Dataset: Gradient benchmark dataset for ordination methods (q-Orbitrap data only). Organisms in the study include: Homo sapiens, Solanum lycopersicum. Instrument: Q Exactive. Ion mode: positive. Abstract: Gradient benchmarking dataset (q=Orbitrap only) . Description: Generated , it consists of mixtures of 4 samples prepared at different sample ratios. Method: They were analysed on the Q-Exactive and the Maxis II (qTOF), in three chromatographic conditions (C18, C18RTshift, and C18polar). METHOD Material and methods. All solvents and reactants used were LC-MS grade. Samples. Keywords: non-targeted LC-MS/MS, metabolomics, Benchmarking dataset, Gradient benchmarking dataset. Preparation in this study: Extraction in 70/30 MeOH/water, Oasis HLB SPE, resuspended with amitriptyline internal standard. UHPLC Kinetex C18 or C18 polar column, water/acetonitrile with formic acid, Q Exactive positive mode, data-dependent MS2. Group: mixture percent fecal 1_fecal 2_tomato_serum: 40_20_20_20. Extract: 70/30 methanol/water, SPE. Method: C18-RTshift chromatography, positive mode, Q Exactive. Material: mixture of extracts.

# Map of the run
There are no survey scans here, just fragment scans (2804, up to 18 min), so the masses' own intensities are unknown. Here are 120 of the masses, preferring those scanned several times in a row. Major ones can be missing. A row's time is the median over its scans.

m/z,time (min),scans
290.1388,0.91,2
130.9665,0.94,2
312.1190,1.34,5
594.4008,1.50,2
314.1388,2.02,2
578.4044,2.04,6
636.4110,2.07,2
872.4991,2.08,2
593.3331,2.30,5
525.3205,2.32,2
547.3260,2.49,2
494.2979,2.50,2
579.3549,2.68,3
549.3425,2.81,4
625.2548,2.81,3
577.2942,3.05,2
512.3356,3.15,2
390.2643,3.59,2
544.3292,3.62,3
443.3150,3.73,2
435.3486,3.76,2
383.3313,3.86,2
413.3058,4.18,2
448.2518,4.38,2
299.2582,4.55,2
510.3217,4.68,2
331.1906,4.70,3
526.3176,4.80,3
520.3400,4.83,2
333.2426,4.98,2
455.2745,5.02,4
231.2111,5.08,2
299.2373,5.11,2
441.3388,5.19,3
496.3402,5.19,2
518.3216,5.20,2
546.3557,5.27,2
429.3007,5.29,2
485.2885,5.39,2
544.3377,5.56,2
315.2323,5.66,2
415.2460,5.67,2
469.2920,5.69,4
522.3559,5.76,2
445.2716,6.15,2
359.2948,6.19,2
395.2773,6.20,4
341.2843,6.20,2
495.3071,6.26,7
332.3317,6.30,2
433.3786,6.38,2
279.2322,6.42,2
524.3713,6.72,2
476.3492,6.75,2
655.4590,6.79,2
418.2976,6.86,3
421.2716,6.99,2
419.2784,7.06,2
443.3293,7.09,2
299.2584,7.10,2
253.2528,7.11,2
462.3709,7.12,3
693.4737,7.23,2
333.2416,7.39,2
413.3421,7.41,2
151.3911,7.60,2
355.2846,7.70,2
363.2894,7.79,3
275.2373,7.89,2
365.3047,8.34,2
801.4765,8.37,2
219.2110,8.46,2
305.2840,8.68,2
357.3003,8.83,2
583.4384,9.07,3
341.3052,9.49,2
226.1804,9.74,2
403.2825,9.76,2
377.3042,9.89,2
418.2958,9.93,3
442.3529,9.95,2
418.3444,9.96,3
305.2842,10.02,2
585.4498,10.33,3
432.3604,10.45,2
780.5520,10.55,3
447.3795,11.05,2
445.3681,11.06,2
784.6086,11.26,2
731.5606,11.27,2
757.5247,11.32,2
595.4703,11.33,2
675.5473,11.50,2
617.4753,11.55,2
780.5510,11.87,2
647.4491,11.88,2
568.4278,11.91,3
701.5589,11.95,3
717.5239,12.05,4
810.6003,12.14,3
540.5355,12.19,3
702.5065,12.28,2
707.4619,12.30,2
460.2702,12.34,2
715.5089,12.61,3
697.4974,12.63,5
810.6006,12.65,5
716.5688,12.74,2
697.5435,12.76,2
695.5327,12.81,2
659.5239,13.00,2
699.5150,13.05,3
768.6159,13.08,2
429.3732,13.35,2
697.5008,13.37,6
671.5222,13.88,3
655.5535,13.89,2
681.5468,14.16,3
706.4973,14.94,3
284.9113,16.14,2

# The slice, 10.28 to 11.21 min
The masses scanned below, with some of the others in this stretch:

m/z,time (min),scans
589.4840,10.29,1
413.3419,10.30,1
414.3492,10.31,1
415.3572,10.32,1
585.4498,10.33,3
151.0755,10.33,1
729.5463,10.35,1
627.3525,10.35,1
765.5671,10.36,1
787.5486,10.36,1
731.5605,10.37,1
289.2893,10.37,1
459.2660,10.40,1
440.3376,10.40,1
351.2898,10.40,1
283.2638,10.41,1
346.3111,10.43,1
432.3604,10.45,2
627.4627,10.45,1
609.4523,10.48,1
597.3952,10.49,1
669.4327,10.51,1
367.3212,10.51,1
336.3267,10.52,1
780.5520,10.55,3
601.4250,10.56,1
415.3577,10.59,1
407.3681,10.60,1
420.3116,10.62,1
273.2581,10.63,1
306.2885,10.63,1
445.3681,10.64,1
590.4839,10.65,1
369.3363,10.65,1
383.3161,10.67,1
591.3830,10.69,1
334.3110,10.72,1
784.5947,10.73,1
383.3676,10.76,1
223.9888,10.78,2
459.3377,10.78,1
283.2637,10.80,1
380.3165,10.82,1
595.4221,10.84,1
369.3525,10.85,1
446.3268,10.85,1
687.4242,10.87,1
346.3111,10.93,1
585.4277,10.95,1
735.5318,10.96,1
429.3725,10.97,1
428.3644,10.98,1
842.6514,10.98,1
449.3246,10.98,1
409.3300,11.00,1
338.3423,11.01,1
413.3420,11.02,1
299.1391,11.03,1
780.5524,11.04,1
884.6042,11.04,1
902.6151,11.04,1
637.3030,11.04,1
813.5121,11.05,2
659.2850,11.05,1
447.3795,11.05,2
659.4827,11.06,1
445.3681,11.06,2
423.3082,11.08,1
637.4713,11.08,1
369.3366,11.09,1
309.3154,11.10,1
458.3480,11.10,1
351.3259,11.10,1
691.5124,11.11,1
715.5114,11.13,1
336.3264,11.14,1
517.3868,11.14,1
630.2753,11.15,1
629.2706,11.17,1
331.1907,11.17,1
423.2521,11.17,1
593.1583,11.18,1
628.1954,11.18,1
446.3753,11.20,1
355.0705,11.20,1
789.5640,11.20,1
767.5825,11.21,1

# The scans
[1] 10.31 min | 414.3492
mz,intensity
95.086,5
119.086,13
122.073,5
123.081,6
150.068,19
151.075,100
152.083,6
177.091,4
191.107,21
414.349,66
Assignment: Fragments with one fitting formula: 151.075 C9H11O2+, 123.081 C8H11O+, 119.086 C9H11+, 95.086 C7H11+. No confident formula. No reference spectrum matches.

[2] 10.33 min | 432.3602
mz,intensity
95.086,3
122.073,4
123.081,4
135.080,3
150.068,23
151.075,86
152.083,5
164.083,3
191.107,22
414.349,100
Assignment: Neutral losses: H2O to 414.349. Ranked ion formulas (unconfirmed): C26H46N3O2+ 0.55. Top candidate: [M+H]+ of C26H45N3O2. If C26H46N3O2+: assigned product ions: 414.349 C26H44N3O+, 191.107 C12H15O2+, 151.075 C9H11O2+, 123.081 C8H11O+. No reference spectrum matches.

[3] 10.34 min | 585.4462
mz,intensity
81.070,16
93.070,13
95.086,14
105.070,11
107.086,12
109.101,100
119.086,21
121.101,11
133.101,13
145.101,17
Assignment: Ranked ion formulas (unconfirmed): C44H57+ 0.77. If C44H57+: assigned product ions: 145.101 C11H13+, 119.086 C9H11+, 109.101 C8H13+, 107.086 C8H11+, 105.070 C8H9+, 95.086 C7H11+, 93.070 C7H9+, 81.070 C6H9+. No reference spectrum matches.

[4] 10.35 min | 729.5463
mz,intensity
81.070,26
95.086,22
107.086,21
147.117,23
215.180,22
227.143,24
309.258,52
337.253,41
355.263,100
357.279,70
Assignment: Ranked ion formulas (unconfirmed): C48H73O5+ 0.71. Top candidate: [M+H]+ of C48H72O5. If C48H73O5+: assigned ions: 357.279 C24H37O2+, 355.263 C24H35O2+, 337.253 C24H33O+, 309.258 C23H33+, 227.143 C16H19O+, 215.180 C16H23+, 147.117 C11H15+, 107.086 C8H11+, 95.086 C7H11+, 81.070 C6H9+. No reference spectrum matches.

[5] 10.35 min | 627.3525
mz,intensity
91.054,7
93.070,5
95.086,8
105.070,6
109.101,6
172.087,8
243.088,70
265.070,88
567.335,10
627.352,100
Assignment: Fragments with one fitting formula: 172.087 C10H10N3+, 109.101 C8H13+, 105.070 C8H9+, 95.086 C7H11+, 93.070 C7H9+, 91.054 C7H7+. No confident formula. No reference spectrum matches.

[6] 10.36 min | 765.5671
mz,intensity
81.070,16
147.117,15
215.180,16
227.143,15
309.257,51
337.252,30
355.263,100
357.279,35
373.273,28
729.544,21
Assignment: Best ion formula, uncertain: C48H77O7+. (p = 0.66).
Ranked candidates for C48H76O7 [M+H]+: CC(CCC(=O)OC1CCC2(C)C(CCC3C2CC(O)C2(C)C(C(C)CCC(=O)O)CCC32)C1)C1CCC2C3CCC4CC(O)CCC4(C)C3CC(=O)C12C: 18%; CC(CCC(=O)O)C1CCC2C3C(O)CC4CC(OC(=O)CCC(C)C5CCC6C7CCC8CC(O)CCC8(C)C7CC(=O)C56C)CCC4(C)C3CCC12C (in silico): 4%; something else: 78%
Fragment ions: 81.070 = C6H9+; 147.117 = C11H15+; 215.180 = C16H23+; 227.143 = C16H19O+; 309.257 = C23H33+; 337.252 = C24H33O+; 355.263 = C24H35O2+; 357.279 = C24H37O2+; 373.273 = C24H37O3+; 729.544 = C48H73O5+ (2 H2O lost)

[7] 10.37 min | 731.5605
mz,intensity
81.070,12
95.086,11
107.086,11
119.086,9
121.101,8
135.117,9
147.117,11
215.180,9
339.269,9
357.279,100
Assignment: Fragments with one fitting formula: 147.117 C11H15+, 119.086 C9H11+, 107.086 C8H11+, 95.086 C7H11+, 81.070 C6H9+. Ranked ion formulas (unconfirmed): C48H75O5+ 0.19. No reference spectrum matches. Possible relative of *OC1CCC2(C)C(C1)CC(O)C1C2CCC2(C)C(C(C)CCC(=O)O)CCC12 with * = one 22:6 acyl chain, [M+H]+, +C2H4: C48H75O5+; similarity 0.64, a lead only.

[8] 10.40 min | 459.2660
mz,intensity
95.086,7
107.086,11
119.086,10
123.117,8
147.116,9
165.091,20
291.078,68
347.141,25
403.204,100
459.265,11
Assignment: Best ion formula, uncertain: C27H40O4P+. (p = 0.54).
Fragment ions: 95.086 = C7H11+; 107.086 = C8H11+; 119.086 = C9H11+; 147.116 = C11H15+; 291.078 = C15H16O4P+ (C12H24 lost); 347.141 = C19H24O4P+ (C8H16 lost); 403.204 = C23H32O4P+ (C4H8 lost); 459.265 = C27H40O4P+ precursor

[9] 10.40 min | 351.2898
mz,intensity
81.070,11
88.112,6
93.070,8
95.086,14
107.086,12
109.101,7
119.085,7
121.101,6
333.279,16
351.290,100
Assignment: [M+H]+ of C22H38O3; a weak lead is 3,4-Dimethyl-5-pentyl-2-furanundecanoic acid, CCCCCc1oc(CCCCCCCCCCC(=O)O)c(C)c1C or something close to it. (p = 0.52).
Ranked candidates for C22H38O3 [M+H]+: 3,4-Dimethyl-5-pentyl-2-furanundecanoic acid, CCCCCc1oc(CCCCCCCCCCC(=O)O)c(C)c1C: 36%; something else: 64%
Fragment ions: 81.070 = C6H9+; 93.070 = C7H9+; 95.086 = C7H11+; 107.086 = C8H11+; 109.101 = C8H13+; 119.085 = C9H11+; 333.279 = C22H37O2+ (H2O lost); 351.290 = C22H39O3+ precursor

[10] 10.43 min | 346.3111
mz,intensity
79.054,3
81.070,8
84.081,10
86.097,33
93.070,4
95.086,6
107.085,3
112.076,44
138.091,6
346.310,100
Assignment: Likely formula C23H39NO ([M+H]+, ion C23H40NO+). (p = 0.96). Likely class: Piperidines.
Fragment ions: 79.054 = C6H7+; 81.070 = C6H9+; 84.081 = C5H10N+; 86.097 = C5H12N+; 93.070 = C7H9+; 95.086 = C7H11+; 107.085 = C8H11+; 112.076 = C6H10NO+; 138.091 = C8H12NO+; 346.310 = C23H40NO+ precursor

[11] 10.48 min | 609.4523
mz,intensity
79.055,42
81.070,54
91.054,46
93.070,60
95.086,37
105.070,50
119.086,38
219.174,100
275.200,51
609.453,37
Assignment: Best ion formula, uncertain: C39H61O5+. (p = 0.67).
Fragment ions: 79.055 = C6H7+; 81.070 = C6H9+; 91.054 = C7H7+; 93.070 = C7H9+; 95.086 = C7H11+; 105.070 = C8H9+; 119.086 = C9H11+; 219.174 = C15H23O+; 275.200 = C18H27O2+; 609.453 = C39H61O5+ precursor

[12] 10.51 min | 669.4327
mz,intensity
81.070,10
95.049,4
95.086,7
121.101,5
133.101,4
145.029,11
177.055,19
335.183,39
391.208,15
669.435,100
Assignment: Best ion formula, uncertain: C38H62NaO8+. This ion alone may not settle the call. (p = 0.72).
Fragment ions: 81.070 = C6H9+; 95.049 = C6H7O+; 95.086 = C7H11+; 145.029 = C9H5O2+; 177.055 = C10H9O3+; 335.183 = C17H28NaO5+; 669.435 = C38H62NaO8+ precursor

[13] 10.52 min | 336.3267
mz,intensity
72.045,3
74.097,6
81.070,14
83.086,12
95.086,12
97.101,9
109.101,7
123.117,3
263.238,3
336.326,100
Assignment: Tentatively the lipid FA 18:2 amide of isobutylamine (C22H41NO, [M+H]+). (p = 0.55).
Fragment ions: 72.045 = C3H6NO+; 74.097 = C4H12N+; 81.070 = C6H9+; 83.086 = C6H11+; 95.086 = C7H11+; 97.101 = C7H13+; 109.101 = C8H13+; 263.238 = C18H31O+ (C4H11N lost); 336.326 = C22H42NO+ precursor

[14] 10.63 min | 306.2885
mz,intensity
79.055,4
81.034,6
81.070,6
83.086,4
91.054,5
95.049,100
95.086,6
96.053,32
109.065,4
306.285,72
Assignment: Fragments with one fitting formula: 95.086 C7H11+, 95.049 C6H7O+, 81.070 C6H9+, 81.034 C5H5O+. No confident formula. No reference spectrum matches.

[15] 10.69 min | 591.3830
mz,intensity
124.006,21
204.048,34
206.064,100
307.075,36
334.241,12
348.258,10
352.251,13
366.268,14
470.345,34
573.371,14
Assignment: Neutral losses: H2O to 573.371. Ranked ion formulas (unconfirmed): C33H55N2O5S+ 0.16. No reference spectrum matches.

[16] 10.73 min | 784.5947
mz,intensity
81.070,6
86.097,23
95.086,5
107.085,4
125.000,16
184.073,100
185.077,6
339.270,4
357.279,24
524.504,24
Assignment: Fragments with one fitting formula: 95.086 C7H11+, 86.097 C5H12N+, 81.070 C6H9+. No confident formula. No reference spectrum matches.

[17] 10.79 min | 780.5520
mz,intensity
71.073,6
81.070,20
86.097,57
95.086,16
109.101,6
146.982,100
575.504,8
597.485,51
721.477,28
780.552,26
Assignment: Likely formula C42H80NO8P ([M+Na]+, ion C42H80NNaO8P+). (p = 0.89).
Fragment ions: 81.070 = C6H9+; 86.097 = C5H12N+; 95.086 = C7H11+; 109.101 = C8H13+; 146.982 = C2H5NaO4P+; 575.504 = C37H67O4+; 721.477 = C39H71NaO8P+ (C3H9N lost); 780.552 = C42H80NNaO8P+ precursor

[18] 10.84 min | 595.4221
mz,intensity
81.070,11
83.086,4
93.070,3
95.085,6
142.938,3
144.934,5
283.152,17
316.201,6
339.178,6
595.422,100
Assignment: Fragments with one fitting formula: 95.085 C7H11+, 93.070 C7H9+, 83.086 C6H11+, 81.070 C6H9+. No confident formula. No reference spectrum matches.

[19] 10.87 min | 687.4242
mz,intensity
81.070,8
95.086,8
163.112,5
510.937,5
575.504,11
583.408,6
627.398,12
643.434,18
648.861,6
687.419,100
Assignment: Neutral losses: CO2 to 643.434. Fragments with one fitting formula: 95.086 C7H11+, 81.070 C6H9+. No confident formula. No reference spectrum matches.

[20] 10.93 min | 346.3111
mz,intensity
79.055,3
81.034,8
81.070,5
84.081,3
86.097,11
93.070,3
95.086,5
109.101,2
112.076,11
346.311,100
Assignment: Likely formula C23H39NO ([M+H]+, ion C23H40NO+). (p = 0.95).
Fragment ions: 79.055 = C6H7+; 81.034 = C5H5O+; 81.070 = C6H9+; 84.081 = C5H10N+; 86.097 = C5H12N+; 93.070 = C7H9+; 95.086 = C7H11+; 109.101 = C8H13+; 112.076 = C6H10NO+; 346.311 = C23H40NO+ precursor

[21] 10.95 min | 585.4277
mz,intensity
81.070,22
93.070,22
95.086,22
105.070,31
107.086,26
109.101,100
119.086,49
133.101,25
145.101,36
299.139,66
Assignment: Fragments with one fitting formula: 145.101 C11H13+, 119.086 C9H11+, 109.101 C8H13+, 107.086 C8H11+, 105.070 C8H9+, 95.086 C7H11+, 93.070 C7H9+, 81.070 C6H9+. Ranked ion formulas (unconfirmed): C35H57N2O5+ 0.36. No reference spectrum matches.

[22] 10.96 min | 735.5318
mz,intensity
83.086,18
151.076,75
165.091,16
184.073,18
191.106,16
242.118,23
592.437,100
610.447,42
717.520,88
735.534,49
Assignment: Neutral losses: H2O to 717.520. Ranked ion formulas (unconfirmed): C45H71N2O6+ 0.83. Top candidate: [M+H]+ of C45H70N2O6. If C45H71N2O6+: peaks explained: 717.520 C45H69N2O5+, 610.447 C38H60NO5+, 592.437 C38H58NO4+, 242.118 C15H16NO2+, 191.106 C12H15O2+, 165.091 C10H13O2+, 151.076 C9H11O2+, 83.086 C6H11+. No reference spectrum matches.

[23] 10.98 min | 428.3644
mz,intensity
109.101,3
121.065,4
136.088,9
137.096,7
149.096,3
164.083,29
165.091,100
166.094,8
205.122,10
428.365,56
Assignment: Fragments with one fitting formula: 165.091 C10H13O2+, 137.096 C9H13O+. Ranked ion formulas (unconfirmed): C25H51NO2P+ 0.08. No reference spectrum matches.

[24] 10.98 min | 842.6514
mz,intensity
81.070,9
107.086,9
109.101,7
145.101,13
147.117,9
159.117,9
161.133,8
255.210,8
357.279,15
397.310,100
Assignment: Fragments with one fitting formula: 161.133 C12H17+, 159.117 C12H15+, 147.117 C11H15+, 145.101 C11H13+, 109.101 C8H13+, 107.086 C8H11+, 81.070 C6H9+. No confident formula. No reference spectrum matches.

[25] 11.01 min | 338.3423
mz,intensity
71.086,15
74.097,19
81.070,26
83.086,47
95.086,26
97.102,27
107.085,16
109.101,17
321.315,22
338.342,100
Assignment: Likely formula C22H43NO ([M+H]+, ion C22H44NO+). (p = 0.94). Likely class: Fatty Acyls.
Fragment ions: 71.086 = C5H11+; 74.097 = C4H12N+; 81.070 = C6H9+; 83.086 = C6H11+; 95.086 = C7H11+; 97.102 = C7H13+; 107.085 = C8H11+; 109.101 = C8H13+; 321.315 = C22H41O+ (NH3 lost); 338.342 = C22H44NO+ precursor

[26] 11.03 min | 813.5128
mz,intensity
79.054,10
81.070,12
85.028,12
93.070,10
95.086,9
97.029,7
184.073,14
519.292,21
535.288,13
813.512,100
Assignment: Fragments with one fitting formula: 97.029 C5H5O2+, 95.086 C7H11+, 93.070 C7H9+, 85.028 C4H5O2+, 81.070 C6H9+, 79.054 C6H7+. No confident formula. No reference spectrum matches.

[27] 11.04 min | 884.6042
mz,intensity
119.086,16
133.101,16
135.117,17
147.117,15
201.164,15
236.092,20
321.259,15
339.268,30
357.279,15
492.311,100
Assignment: Fragments with one fitting formula: 147.117 C11H15+, 119.086 C9H11+. No confident formula. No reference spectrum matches.

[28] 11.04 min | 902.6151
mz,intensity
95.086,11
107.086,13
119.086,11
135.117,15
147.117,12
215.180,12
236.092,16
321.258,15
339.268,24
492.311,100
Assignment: Best ion formula, uncertain: C55H84NO9+. (p = 0.55).
Fragment ions: 95.086 = C7H11+; 107.086 = C8H11+; 119.086 = C9H11+; 147.117 = C11H15+; 215.180 = C16H23+; 236.092 = C12H14NO4+; 321.258 = C24H33+; 339.268 = C24H35O+; 492.311 = C31H42NO4+

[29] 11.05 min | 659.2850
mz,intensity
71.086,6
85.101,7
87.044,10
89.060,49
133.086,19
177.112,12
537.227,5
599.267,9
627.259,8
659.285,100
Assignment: Likely formula C37H40N4O6 ([M+Na]+, ion C37H40N4NaO6+). (p = 0.90). Likely class: Tetrapyrroles and derivatives. This ion alone may not settle the call.
Fragment ions: 71.086 = C5H11+; 85.101 = C6H13+; 87.044 = C4H7O2+; 599.267 = C37H35N4O4+; 627.259 = C36H36N4NaO5+ (CH4O lost); 659.285 = C37H40N4NaO6+ precursor

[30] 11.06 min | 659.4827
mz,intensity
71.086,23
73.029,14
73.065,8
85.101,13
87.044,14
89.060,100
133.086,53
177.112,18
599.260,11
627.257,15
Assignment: Fragments with one fitting formula: 89.060 C4H9O2+, 87.044 C4H7O2+, 85.101 C6H13+, 73.065 C4H9O+, 73.029 C3H5O2+, 71.086 C5H11+. Often a marker: 89.060 (polyethylene glycol unit); isomers are possible. No confident formula. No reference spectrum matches.

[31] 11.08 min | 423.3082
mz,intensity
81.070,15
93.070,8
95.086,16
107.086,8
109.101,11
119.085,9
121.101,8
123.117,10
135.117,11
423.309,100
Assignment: Fragments with one fitting formula: 119.085 C9H11+, 109.101 C8H13+, 107.086 C8H11+, 95.086 C7H11+, 93.070 C7H9+, 81.070 C6H9+. No confident formula. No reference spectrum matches.

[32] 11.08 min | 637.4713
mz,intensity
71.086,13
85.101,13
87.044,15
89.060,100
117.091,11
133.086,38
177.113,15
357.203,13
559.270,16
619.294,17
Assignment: Fragments with one fitting formula: 117.091 C6H13O2+, 89.060 C4H9O2+, 87.044 C4H7O2+, 85.101 C6H13+, 71.086 C5H11+. Often a marker: 89.060 (polyethylene glycol unit); isomers are possible. No confident formula. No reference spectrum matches.

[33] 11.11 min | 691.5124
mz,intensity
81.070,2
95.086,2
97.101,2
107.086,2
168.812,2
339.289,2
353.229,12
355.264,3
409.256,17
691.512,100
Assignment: Fragments with one fitting formula: 107.086 C8H11+, 97.101 C7H13+, 95.086 C7H11+, 81.070 C6H9+. Ranked ion formulas (unconfirmed): C39H72NaO8+ 0.47. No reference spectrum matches.

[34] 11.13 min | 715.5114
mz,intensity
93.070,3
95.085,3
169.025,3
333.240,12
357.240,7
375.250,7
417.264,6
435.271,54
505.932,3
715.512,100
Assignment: Fragments with one fitting formula: 95.085 C7H11+, 93.070 C7H9+. Ranked ion formulas (unconfirmed): C41H72NaO8+ 0.18. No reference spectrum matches.

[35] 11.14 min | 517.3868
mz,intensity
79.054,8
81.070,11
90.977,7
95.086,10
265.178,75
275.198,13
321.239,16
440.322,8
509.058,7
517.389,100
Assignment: Likely formula C30H54O5 ([M+Na]+, ion C30H54NaO5+). (p = 0.78).
Fragment ions: 79.054 = C6H7+; 81.070 = C6H9+; 95.086 = C7H11+; 265.178 = C14H26NaO3+; 275.198 = C16H28NaO2+; 517.389 = C30H54NaO5+ precursor

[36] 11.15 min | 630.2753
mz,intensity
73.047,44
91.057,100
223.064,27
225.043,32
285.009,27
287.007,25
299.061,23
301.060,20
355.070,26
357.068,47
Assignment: No confident formula. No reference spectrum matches.

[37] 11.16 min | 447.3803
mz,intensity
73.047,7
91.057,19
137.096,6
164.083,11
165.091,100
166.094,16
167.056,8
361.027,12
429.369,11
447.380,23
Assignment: Neutral losses: H2O to 429.369. Fragments with one fitting formula: 165.091 C10H13O2+, 137.096 C9H13O+. Ranked ion formulas (unconfirmed): C24H51N2O5+ 0.23. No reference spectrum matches.

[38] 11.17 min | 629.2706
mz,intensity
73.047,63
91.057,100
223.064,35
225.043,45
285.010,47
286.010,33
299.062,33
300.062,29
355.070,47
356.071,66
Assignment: Likely siloxane background ion. (p = 0.95)

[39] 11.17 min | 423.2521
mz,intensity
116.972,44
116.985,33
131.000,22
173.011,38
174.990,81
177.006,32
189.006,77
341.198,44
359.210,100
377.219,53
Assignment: No confident formula. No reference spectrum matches.

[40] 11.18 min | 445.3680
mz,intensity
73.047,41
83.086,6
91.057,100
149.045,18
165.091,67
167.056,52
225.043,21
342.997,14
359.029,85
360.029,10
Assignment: Best ion formula, uncertain: C29H49O3+. Some main peaks are unassigned, so the spectrum may be mixed.

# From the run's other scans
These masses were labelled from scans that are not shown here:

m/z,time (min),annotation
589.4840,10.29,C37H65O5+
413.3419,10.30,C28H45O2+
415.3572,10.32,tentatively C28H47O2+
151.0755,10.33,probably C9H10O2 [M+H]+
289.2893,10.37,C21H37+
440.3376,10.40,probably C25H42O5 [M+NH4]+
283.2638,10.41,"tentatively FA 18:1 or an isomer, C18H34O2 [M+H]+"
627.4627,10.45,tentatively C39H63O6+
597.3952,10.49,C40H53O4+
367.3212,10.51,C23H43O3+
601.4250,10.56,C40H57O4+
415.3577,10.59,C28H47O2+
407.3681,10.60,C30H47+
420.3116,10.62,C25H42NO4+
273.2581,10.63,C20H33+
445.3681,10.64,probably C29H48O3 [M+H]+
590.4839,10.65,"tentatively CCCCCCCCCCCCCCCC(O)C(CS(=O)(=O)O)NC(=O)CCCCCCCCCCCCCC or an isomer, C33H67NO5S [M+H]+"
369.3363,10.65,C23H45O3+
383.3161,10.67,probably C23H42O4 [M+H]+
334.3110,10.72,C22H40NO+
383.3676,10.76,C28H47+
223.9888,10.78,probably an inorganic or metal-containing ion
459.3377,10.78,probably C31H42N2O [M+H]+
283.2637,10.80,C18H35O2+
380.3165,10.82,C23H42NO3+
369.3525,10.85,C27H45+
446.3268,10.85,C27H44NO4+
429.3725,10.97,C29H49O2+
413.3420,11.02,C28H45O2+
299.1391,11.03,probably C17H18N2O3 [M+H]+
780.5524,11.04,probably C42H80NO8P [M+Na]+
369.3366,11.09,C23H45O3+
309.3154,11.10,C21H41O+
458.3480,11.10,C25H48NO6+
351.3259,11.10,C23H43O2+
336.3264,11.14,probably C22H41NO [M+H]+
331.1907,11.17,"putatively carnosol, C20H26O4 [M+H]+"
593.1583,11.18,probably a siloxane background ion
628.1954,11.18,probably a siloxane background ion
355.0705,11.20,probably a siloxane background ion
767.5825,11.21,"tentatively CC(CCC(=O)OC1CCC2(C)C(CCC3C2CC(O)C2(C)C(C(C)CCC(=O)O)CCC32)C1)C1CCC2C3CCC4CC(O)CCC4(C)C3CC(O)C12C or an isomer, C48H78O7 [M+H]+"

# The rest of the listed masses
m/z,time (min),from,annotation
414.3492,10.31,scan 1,no label
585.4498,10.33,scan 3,no label
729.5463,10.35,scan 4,no label
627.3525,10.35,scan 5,no label
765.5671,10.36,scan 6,tentatively C48H77O7+
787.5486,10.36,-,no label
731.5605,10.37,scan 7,no label
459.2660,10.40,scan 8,tentatively C27H40O4P+
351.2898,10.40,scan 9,"tentatively 3,4-Dimethyl-5-pentyl-2-furanundecanoic acid or an isomer, C22H38O3 [M+H]+"
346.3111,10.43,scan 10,probably C23H39NO [M+H]+
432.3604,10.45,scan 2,no label
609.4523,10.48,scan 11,tentatively C39H61O5+
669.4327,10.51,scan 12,tentatively C38H62NaO8+
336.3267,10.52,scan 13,"tentatively FA 18:2 amide of isobutylamine, C22H41NO [M+H]+"
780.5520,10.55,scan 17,probably C42H80NO8P [M+Na]+
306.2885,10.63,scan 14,no label
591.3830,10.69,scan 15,no label
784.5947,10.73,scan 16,no label
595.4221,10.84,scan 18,no label
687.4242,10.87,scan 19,no label
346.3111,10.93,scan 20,probably C23H39NO [M+H]+
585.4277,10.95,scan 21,no label
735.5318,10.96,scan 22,no label
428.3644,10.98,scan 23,no label
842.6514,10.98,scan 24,no label
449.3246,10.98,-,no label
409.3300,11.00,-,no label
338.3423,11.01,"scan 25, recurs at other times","probably C22H43NO [M+H]+ (perhaps background, or a peak's tail)"
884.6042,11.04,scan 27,no label
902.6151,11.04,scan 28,tentatively C55H84NO9+
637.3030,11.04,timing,probably [M+H]+ of the molecule that gives 659.2850 (C37H40N4O6)
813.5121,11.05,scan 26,no label
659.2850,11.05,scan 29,probably C37H40N4O6 [M+Na]+
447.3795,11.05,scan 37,no label
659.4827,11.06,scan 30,no label
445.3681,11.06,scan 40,tentatively C29H49O3+ (the spectrum may be mixed)
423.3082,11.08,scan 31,no label
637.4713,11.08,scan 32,no label
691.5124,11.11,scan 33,no label
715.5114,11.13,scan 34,no label
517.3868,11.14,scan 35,probably C30H54O5 [M+Na]+
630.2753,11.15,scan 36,no label
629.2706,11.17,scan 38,probably a siloxane background ion
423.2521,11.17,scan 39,no label
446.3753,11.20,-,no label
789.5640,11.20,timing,probably [M+Na]+ of the molecule that gives 767.5825 (C48H78O7)

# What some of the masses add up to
- At 11.05 min, 2 masses probably come from one molecule, C37H40N4O6: 659.2850 [M+Na]+ and 637.3030 [M+H]+.
- At 11.21 min, 2 masses probably come from one molecule, tentatively CC(CCC(=O)OC1CCC2(C)C(CCC3C2CC(O)C2(C)C(C(C)CCC(=O)O)CCC32)C1)C1CCC2C3CCC4CC(O)CCC4(C)C3CC(O)C12C or an isomer (C48H78O7): 767.5825 [M+H]+ and 789.5640 [M+Na]+.